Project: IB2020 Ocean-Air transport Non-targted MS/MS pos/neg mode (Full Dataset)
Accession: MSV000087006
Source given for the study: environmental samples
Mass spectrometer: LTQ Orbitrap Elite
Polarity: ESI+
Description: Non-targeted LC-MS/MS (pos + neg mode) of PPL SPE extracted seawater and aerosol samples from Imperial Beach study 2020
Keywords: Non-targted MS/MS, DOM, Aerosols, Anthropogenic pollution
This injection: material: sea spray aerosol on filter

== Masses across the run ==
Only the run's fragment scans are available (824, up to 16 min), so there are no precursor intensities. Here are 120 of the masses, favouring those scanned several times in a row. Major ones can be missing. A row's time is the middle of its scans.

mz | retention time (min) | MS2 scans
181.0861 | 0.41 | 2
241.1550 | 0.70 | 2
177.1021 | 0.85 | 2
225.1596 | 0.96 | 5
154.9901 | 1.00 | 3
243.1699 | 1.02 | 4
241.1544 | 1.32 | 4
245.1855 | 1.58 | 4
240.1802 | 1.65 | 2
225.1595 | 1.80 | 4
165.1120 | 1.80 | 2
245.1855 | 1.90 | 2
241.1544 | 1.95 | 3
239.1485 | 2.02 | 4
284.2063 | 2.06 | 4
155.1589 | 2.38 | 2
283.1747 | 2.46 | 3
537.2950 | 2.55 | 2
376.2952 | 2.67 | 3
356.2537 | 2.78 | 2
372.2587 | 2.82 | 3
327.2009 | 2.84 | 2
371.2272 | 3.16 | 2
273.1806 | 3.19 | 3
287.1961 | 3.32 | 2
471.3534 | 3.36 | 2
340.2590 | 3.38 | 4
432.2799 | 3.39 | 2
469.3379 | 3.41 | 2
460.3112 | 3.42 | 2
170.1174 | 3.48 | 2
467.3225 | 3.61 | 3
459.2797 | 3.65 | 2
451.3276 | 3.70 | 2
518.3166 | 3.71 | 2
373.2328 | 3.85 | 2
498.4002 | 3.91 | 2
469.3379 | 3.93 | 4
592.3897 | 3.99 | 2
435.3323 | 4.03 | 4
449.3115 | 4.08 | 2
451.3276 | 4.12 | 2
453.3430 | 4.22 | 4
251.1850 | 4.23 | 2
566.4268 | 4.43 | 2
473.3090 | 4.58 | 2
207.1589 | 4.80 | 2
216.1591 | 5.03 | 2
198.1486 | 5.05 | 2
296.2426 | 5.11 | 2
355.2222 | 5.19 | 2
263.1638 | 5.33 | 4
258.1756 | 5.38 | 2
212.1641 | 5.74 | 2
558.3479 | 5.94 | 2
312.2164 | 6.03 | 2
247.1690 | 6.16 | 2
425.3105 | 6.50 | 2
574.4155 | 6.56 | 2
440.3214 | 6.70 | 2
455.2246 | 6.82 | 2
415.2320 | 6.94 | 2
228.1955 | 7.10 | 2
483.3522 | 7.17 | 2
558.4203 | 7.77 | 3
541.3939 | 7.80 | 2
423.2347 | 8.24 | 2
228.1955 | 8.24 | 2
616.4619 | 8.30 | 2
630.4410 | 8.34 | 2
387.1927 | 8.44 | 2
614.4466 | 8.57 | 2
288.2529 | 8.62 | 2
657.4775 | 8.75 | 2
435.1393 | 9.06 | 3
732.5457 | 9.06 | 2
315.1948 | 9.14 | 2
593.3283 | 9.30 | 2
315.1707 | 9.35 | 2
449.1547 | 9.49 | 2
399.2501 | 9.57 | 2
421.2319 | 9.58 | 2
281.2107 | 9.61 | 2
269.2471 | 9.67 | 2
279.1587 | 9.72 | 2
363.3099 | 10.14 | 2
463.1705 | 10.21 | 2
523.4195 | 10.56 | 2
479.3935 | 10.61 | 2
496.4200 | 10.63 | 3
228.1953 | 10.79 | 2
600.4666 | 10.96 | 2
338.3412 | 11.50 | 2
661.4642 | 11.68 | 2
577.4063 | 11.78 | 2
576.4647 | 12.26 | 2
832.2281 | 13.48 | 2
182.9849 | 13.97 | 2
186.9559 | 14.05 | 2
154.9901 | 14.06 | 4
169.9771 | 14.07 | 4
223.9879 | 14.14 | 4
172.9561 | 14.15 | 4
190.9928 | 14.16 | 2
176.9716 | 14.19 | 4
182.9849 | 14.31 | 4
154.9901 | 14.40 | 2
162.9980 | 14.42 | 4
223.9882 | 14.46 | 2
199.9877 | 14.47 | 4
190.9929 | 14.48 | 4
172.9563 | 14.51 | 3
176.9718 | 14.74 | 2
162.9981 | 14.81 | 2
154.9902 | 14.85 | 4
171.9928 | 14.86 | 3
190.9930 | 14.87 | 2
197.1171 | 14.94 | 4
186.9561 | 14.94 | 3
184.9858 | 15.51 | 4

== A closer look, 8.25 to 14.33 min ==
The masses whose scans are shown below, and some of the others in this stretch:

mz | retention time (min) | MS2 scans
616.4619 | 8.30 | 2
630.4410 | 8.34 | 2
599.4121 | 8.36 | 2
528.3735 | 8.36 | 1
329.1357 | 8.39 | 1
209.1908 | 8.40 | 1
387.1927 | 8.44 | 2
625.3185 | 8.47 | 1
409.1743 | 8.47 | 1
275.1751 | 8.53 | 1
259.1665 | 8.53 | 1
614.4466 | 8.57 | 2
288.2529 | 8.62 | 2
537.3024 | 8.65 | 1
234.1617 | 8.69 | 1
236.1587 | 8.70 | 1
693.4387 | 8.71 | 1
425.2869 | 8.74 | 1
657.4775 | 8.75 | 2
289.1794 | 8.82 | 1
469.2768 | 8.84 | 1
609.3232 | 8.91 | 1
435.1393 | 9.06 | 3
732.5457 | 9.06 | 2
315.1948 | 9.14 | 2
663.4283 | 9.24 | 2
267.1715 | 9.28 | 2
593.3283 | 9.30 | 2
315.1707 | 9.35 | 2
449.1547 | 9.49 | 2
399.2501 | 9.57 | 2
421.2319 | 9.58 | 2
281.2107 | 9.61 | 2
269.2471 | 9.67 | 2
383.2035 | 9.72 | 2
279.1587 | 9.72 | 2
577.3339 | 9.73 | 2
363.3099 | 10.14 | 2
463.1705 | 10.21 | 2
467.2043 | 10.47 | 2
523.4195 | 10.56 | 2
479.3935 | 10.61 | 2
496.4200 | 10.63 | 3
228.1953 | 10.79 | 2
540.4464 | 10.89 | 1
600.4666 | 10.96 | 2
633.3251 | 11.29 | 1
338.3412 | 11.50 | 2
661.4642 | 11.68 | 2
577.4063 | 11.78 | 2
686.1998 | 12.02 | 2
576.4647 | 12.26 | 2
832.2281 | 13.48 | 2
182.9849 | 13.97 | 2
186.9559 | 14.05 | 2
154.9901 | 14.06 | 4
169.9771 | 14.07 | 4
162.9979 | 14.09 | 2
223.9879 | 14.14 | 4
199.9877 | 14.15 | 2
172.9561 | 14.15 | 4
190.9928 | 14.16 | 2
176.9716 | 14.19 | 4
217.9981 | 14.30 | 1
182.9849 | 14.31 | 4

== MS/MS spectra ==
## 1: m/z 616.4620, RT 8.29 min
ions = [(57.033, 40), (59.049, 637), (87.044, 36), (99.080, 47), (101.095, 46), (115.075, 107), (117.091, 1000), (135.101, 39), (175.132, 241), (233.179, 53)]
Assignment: [M+NH4]+ of C30H62O11, probably PPG (10), CC(O)COC(C)COC(C)COC(C)COC(C)COC(C)COC(C)COC(C)COC(C)COC(C)CO. Class: Organooxygen compounds.
Peak assignments: m/z 59.049 C3H7O+; m/z 99.080 C6H11O+; m/z 101.095 C6H13O+; m/z 115.075 C6H11O2+; m/z 117.091 C6H13O2+; m/z 175.132 C9H19O3+
Structure candidates for C30H62O11 [M+NH4]+, most likely first: PPG (10), CC(O)COC(C)COC(C)COC(C)COC(C)COC(C)COC(C)COC(C)COC(C)COC(C)CO (0.80); CC(O)COC(C)COC(C)COC(C)COC(C)COCC(C)OCC(C)OCC(C)OCC(C)OCC(C)O (0.06); not listed (0.14)

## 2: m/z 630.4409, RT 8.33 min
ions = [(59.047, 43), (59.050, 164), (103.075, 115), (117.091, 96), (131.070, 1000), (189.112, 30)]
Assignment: Likely formula C30H60O12 ([M+NH4]+, ion C30H64NO12+).
Peak assignments: m/z 59.050 C3H7O+; m/z 103.075 C5H11O2+; m/z 117.091 C6H13O2+; m/z 131.070 C6H11O3+
Structure candidates for C30H60O12 [M+NH4]+, most likely first: CC(O)COC(C)COC(C)COC(C)COC(C)COC(C)COC(C)COC(C)COC(C)COC(C)C(=O)O (in silico) (0.09); CC(O)COC(C)COC(C)COC(C)COC(C)COC(C)COC(C)COC(C)COC(C)COCCC(=O)O (0.06); not listed (0.85)

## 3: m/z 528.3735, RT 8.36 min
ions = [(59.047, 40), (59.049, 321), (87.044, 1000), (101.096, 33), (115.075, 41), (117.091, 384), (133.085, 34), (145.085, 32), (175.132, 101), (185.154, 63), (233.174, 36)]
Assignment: Likely formula C25H50O10 ([M+NH4]+, ion C25H54NO10+).
Peak assignments: m/z 59.049 C3H7O+; m/z 87.044 C4H7O2+; m/z 115.075 C6H11O2+; m/z 117.091 C6H13O2+; m/z 175.132 C9H19O3+; m/z 185.154 C11H21O2+

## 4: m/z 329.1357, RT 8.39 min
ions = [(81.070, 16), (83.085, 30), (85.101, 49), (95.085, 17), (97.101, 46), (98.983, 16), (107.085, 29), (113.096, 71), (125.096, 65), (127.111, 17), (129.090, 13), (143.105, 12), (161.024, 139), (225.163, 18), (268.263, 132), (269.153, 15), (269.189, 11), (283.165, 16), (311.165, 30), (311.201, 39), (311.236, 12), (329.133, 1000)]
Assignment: Best ion formula, uncertain: C17H22NaO5+.

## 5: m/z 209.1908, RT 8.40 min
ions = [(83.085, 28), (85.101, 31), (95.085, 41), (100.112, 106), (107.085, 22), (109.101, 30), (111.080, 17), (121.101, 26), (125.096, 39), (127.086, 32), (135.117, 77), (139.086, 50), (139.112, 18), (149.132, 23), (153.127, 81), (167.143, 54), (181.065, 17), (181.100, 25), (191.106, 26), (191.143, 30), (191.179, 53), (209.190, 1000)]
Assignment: Precursor loses C3H6 to 167.143, C4H8 to 153.127. Fragments with one fitting formula: 167.143 C11H19O+, 153.127 C10H17O+, 149.132 C11H17+, 139.112 C9H15O+, 135.117 C10H15+, 125.096 C8H13O+, 121.101 C9H13+, 111.080 C7H11O+, 109.101 C8H13+, 95.085 C7H11+, 85.101 C6H13+, 83.085 C6H11+.

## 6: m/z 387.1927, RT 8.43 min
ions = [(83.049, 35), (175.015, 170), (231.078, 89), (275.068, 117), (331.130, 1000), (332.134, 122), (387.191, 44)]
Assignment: Precursor loses C4H8 to 331.130. Tentative formulas, best first: C19H32O6P+ 0.47.

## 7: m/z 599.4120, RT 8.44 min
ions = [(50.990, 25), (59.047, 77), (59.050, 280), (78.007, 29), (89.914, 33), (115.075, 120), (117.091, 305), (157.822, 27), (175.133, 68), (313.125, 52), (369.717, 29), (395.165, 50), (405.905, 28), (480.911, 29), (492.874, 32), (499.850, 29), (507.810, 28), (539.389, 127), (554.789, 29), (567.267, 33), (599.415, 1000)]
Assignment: Precursor loses C2H4O2 to 539.389. Fragments with one fitting formula: 117.091 C6H13O2+, 115.075 C6H11O2+.

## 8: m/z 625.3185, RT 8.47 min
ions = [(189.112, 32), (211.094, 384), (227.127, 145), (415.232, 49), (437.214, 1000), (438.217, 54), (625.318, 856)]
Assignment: Best ion formula, uncertain: C30H50NaO12+.
Peak assignments: m/z 211.094 C9H16NaO4+; m/z 227.127 C12H19O4+; m/z 415.232 C21H35O8+; m/z 437.214 C21H34NaO8+; m/z 625.318 C30H50NaO12+ (precursor)

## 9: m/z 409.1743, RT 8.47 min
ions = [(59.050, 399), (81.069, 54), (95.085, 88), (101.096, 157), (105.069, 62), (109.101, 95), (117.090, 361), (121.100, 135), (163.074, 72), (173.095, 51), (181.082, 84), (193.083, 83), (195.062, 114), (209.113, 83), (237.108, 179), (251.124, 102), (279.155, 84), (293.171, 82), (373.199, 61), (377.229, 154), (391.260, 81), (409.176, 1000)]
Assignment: Fragments with one fitting formula: 121.100 C9H13+, 117.090 C6H13O2+, 109.101 C8H13+, 105.069 C8H9+, 101.096 C6H13O+, 95.085 C7H11+, 81.069 C6H9+.

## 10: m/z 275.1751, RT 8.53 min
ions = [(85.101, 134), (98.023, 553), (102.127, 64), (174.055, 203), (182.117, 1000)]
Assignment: Likely formula C16H22N2O2 ([M+H]+, ion C16H23N2O2+). Class: Benzene and substituted derivatives.
Peak assignments: m/z 85.101 C6H13+; m/z 98.023 C4H4NO2+; m/z 102.127 C6H16N+; m/z 174.055 C10H8NO2+; m/z 182.117 C10H16NO2+ (C6H7N lost)

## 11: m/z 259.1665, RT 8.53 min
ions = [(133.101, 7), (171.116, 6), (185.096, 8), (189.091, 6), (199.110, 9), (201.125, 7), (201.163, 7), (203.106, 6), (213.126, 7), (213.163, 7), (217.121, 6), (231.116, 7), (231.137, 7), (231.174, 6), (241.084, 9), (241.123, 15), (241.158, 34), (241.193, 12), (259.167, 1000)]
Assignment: The ion is C15H24NaO2+. This ion alone may not settle the call.

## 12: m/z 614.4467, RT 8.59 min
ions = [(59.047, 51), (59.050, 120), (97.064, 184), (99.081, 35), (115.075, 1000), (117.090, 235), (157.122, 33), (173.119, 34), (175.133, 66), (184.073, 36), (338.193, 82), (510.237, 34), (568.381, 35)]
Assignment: Likely formula C30H60O11 ([M+NH4]+, ion C30H64NO11+). Class: Organooxygen compounds.
Peak assignments: m/z 59.050 C3H7O+; m/z 97.064 C6H9O+; m/z 115.075 C6H11O2+; m/z 117.090 C6H13O2+; m/z 175.133 C9H19O3+
Structure candidates for C30H60O11 [M+NH4]+, most likely first: CC(O)COC(C)COC(C)COC(C)COC(C)COC(C)COC(C)COC(C)COC(C)COCC1CO1 (in silico) (0.13); not listed (0.87)

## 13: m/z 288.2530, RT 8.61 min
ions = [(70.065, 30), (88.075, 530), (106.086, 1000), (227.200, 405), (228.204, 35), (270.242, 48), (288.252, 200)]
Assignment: [M+H]+ of Lauryl diethanolamide (C16H33NO3); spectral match. CCCCCCCCCCCC(=O)N(CCO)CCO The spectrum does not place double bonds or branches. Belongs to Fatty Acyls.
Peak assignments: m/z 70.065 C4H8N+; m/z 88.075 C4H10NO+; m/z 106.086 C4H12NO2+; m/z 227.200 C14H27O2+ (C2H7NO lost); m/z 270.242 C16H32NO2+ (H2O lost); m/z 288.252 C16H34NO3+ (precursor)

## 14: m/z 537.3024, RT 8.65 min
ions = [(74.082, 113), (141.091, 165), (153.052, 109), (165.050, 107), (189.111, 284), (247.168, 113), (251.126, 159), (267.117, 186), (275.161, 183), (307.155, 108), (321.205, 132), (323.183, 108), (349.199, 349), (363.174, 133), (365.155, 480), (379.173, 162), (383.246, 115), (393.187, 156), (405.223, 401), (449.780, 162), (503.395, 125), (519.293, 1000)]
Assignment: Best ion formula, uncertain: C27H46NaO9+.

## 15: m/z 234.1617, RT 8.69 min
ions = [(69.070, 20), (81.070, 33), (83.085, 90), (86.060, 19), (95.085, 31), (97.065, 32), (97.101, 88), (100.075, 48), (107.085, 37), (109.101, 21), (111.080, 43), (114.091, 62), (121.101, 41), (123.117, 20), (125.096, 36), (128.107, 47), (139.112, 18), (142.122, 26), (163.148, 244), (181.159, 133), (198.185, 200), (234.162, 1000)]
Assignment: Best ion formula, uncertain: C12H25ClNO+.
Peak assignments: m/z 69.070 C5H9+; m/z 81.070 C6H9+; m/z 83.085 C6H11+; m/z 86.060 C4H8NO+; m/z 95.085 C7H11+; m/z 97.065 C6H9O+; m/z 97.101 C7H13+; m/z 100.075 C5H10NO+; m/z 107.085 C8H11+; m/z 109.101 C8H13+; m/z 111.080 C7H11O+; m/z 114.091 C6H12NO+; m/z 121.101 C9H13+; m/z 123.117 C9H15+; m/z 125.096 C8H13O+; m/z 128.107 C7H14NO+; m/z 142.122 C8H16NO+ (C4H9Cl lost); m/z 198.185 C12H24NO+ (HCl lost); m/z 234.162 C12H25ClNO+ (precursor)

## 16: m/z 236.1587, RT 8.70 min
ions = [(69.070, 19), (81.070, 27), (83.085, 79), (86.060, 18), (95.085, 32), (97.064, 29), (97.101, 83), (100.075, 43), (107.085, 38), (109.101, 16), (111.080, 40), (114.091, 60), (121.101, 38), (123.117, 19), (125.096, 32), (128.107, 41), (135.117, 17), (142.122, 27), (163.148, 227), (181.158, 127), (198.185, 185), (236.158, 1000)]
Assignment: Best ion formula, uncertain: C12H25ClNO+. What was isolated is the M+2 isotope of that ion.

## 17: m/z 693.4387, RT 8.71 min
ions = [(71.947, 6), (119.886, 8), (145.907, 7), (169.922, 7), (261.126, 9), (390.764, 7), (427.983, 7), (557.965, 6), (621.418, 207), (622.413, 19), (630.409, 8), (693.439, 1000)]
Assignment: Likely formula C33H66O13 ([M+Na]+, ion C33H66NaO13+). This ion alone may not settle the call.
Peak assignments: m/z 261.126 C19H17O+; m/z 693.439 C33H66NaO13+ (precursor)

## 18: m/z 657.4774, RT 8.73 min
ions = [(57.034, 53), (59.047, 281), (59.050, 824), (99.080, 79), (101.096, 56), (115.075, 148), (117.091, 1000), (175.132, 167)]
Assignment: [M+H]+ of C33H68O12; best candidate, uncertain: PPG (11), CC(O)COC(C)COC(C)COC(C)COC(C)COC(C)COC(C)COC(C)COC(C)COC(C)COC(C)CO. This scan alone may not settle the call.
Peak assignments: m/z 59.050 C3H7O+; m/z 99.080 C6H11O+; m/z 101.096 C6H13O+; m/z 115.075 C6H11O2+; m/z 117.091 C6H13O2+; m/z 175.132 C9H19O3+
Structure candidates for C33H68O12 [M+H]+, most likely first: PPG (11), CC(O)COC(C)COC(C)COC(C)COC(C)COC(C)COC(C)COC(C)COC(C)COC(C)COC(C)CO (0.55); not listed (0.45)

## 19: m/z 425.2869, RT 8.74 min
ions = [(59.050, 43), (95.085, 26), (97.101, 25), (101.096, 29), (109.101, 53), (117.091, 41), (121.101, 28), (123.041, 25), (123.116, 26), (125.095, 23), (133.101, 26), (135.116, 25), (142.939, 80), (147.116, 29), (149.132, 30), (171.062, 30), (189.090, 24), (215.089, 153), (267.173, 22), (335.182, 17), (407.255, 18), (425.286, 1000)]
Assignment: Best ion formula, uncertain: C22H42NaO6+. This scan alone may not settle the call.
Peak assignments: m/z 59.050 C3H7O+; m/z 95.085 C7H11+; m/z 97.101 C7H13+; m/z 101.096 C6H13O+; m/z 109.101 C8H13+; m/z 117.091 C6H13O2+; m/z 121.101 C9H13+; m/z 123.041 C5H8NaO2+; m/z 123.116 C9H15+; m/z 125.095 C8H13O+; m/z 133.101 C10H13+; m/z 135.116 C10H15+; m/z 147.116 C11H15+; m/z 149.132 C11H17+; m/z 171.062 C6H12NaO4+; m/z 189.090 C12H13O2+; m/z 215.089 C8H16NaO5+; m/z 425.286 C22H42NaO6+ (precursor)

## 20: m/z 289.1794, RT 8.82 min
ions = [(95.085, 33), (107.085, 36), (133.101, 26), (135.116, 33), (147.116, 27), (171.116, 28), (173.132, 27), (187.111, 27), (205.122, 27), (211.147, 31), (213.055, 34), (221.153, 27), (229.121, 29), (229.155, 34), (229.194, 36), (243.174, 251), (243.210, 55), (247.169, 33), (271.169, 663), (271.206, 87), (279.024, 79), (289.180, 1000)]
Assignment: The ion is C18H25O3+.
Peak assignments: m/z 95.085 C7H11+; m/z 107.085 C8H11+; m/z 135.116 C10H15+; m/z 147.116 C11H15+; m/z 171.116 C13H15+; m/z 173.132 C13H17+; m/z 187.111 C13H15O+; m/z 205.122 C13H17O2+ (C5H8O lost); m/z 211.147 C16H19+ (C2H6O3 lost); m/z 221.153 C14H21O2+ (C4H4O lost); m/z 229.121 C15H17O2+ (C3H8O lost); m/z 243.174 C17H23O+ (CH2O2 lost); m/z 247.169 C16H23O2+ (C2H2O lost); m/z 271.169 C18H23O2+ (H2O lost); m/z 289.180 C18H25O3+ (precursor)

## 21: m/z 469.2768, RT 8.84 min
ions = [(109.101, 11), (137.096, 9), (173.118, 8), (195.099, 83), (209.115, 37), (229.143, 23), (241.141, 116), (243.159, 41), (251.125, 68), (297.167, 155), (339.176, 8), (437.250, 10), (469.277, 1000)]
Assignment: Best ion formula, uncertain: C23H42NaO8+.
Peak assignments: m/z 109.101 C8H13+; m/z 137.096 C9H13O+; m/z 173.118 C9H17O3+; m/z 195.099 C9H16NaO3+; m/z 209.115 C10H18NaO3+; m/z 229.143 C12H21O4+; m/z 241.141 C11H22NaO4+; m/z 243.159 C13H23O4+; m/z 251.125 C12H20NaO4+; m/z 297.167 C14H26NaO5+; m/z 339.176 C16H28NaO6+; m/z 437.250 C22H38NaO7+ (CH4O lost); m/z 469.277 C23H42NaO8+ (precursor)

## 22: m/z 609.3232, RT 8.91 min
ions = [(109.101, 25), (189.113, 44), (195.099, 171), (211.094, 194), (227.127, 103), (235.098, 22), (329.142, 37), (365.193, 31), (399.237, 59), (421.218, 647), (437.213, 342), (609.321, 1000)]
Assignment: No annotation.

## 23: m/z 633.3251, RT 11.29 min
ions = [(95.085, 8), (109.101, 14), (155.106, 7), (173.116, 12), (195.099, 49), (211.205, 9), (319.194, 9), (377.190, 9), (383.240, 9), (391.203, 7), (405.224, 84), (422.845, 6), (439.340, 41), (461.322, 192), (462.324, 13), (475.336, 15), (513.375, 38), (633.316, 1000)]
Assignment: Fragments with one fitting formula: 173.116 C9H17O3+, 109.101 C8H13+.

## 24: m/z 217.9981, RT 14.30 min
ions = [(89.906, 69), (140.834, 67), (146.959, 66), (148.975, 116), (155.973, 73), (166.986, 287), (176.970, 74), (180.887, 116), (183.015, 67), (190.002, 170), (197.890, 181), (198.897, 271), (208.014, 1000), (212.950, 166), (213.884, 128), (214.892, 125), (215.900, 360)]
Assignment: Reads as inorganic or metal-containing ion.

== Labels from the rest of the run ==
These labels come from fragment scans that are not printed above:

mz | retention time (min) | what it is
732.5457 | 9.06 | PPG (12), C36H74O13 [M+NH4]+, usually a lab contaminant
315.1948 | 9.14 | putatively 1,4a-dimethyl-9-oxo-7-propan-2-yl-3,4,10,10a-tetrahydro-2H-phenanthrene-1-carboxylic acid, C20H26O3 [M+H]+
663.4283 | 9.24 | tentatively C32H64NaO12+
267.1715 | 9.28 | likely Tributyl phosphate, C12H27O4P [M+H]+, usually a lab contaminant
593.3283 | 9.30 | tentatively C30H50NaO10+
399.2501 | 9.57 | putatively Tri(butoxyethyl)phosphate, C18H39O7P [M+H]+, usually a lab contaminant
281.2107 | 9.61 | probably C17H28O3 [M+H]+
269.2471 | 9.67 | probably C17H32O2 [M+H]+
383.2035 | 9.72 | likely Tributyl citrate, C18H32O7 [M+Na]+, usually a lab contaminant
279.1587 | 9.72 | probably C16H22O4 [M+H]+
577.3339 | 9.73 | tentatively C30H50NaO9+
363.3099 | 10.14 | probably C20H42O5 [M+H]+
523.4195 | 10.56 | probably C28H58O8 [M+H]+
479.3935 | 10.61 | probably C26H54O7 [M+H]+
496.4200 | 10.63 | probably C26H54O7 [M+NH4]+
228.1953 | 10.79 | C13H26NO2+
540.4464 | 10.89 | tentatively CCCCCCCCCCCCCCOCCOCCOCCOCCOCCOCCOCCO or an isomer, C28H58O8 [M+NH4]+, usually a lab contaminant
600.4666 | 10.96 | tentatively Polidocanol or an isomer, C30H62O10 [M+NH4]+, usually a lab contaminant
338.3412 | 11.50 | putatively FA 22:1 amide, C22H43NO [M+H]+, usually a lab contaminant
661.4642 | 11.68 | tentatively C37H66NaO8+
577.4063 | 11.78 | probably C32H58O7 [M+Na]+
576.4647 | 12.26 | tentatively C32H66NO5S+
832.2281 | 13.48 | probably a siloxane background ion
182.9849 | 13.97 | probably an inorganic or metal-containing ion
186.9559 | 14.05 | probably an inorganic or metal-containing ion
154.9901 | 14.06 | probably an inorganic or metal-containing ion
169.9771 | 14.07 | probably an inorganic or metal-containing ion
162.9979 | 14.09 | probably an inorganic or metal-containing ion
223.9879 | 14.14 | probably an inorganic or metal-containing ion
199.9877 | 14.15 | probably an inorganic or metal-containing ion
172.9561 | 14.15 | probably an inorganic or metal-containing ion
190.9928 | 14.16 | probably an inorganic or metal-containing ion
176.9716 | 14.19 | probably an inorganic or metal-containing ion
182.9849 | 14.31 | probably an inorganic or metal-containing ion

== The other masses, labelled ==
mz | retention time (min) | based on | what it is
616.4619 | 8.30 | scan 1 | likely PPG (10), C30H62O11 [M+NH4]+, usually a lab contaminant
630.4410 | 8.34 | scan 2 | probably C30H60O12 [M+NH4]+
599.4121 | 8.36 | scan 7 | not assigned
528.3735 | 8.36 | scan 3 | probably C25H50O10 [M+NH4]+
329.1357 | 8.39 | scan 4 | tentatively C17H22NaO5+
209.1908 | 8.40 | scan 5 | not assigned
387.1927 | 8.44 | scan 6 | not assigned
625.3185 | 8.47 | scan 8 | tentatively C30H50NaO12+
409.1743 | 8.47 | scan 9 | not assigned
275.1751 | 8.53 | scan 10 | probably C16H22N2O2 [M+H]+
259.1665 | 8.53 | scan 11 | probably C15H24NaO2+
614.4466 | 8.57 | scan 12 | probably C30H60O11 [M+NH4]+
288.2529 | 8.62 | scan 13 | putatively Lauryl diethanolamide or an isomer, C16H33NO3 [M+H]+, usually a lab contaminant
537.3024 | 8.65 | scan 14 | tentatively C27H46NaO9+
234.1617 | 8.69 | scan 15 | tentatively C12H25ClNO+
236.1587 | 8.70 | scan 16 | perhaps an isotope peak of C12H25ClNO+
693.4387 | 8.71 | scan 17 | probably C33H66O13 [M+Na]+
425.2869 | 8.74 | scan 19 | tentatively C22H42NaO6+
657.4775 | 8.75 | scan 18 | tentatively PPG (11), C33H68O12 [M+H]+, usually a lab contaminant
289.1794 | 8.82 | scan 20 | C18H25O3+
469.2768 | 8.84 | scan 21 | tentatively C23H42NaO8+
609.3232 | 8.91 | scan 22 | not assigned
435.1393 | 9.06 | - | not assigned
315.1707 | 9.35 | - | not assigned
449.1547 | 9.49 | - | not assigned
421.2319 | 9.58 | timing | probably [M+Na]+ of the molecule that gives 399.2501 (putatively Tri(butoxyethyl)phosphate), usually a lab contaminant
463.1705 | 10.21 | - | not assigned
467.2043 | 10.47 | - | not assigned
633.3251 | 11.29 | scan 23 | not assigned
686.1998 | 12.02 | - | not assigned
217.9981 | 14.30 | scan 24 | probably an inorganic or metal-containing ion

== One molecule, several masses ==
- At 9.57 min, 2 masses probably come from one molecule, putatively Tri(butoxyethyl)phosphate (C18H39O7P), usually a lab contaminant: 399.2501 [M+H]+ and 421.2319 [M+Na]+.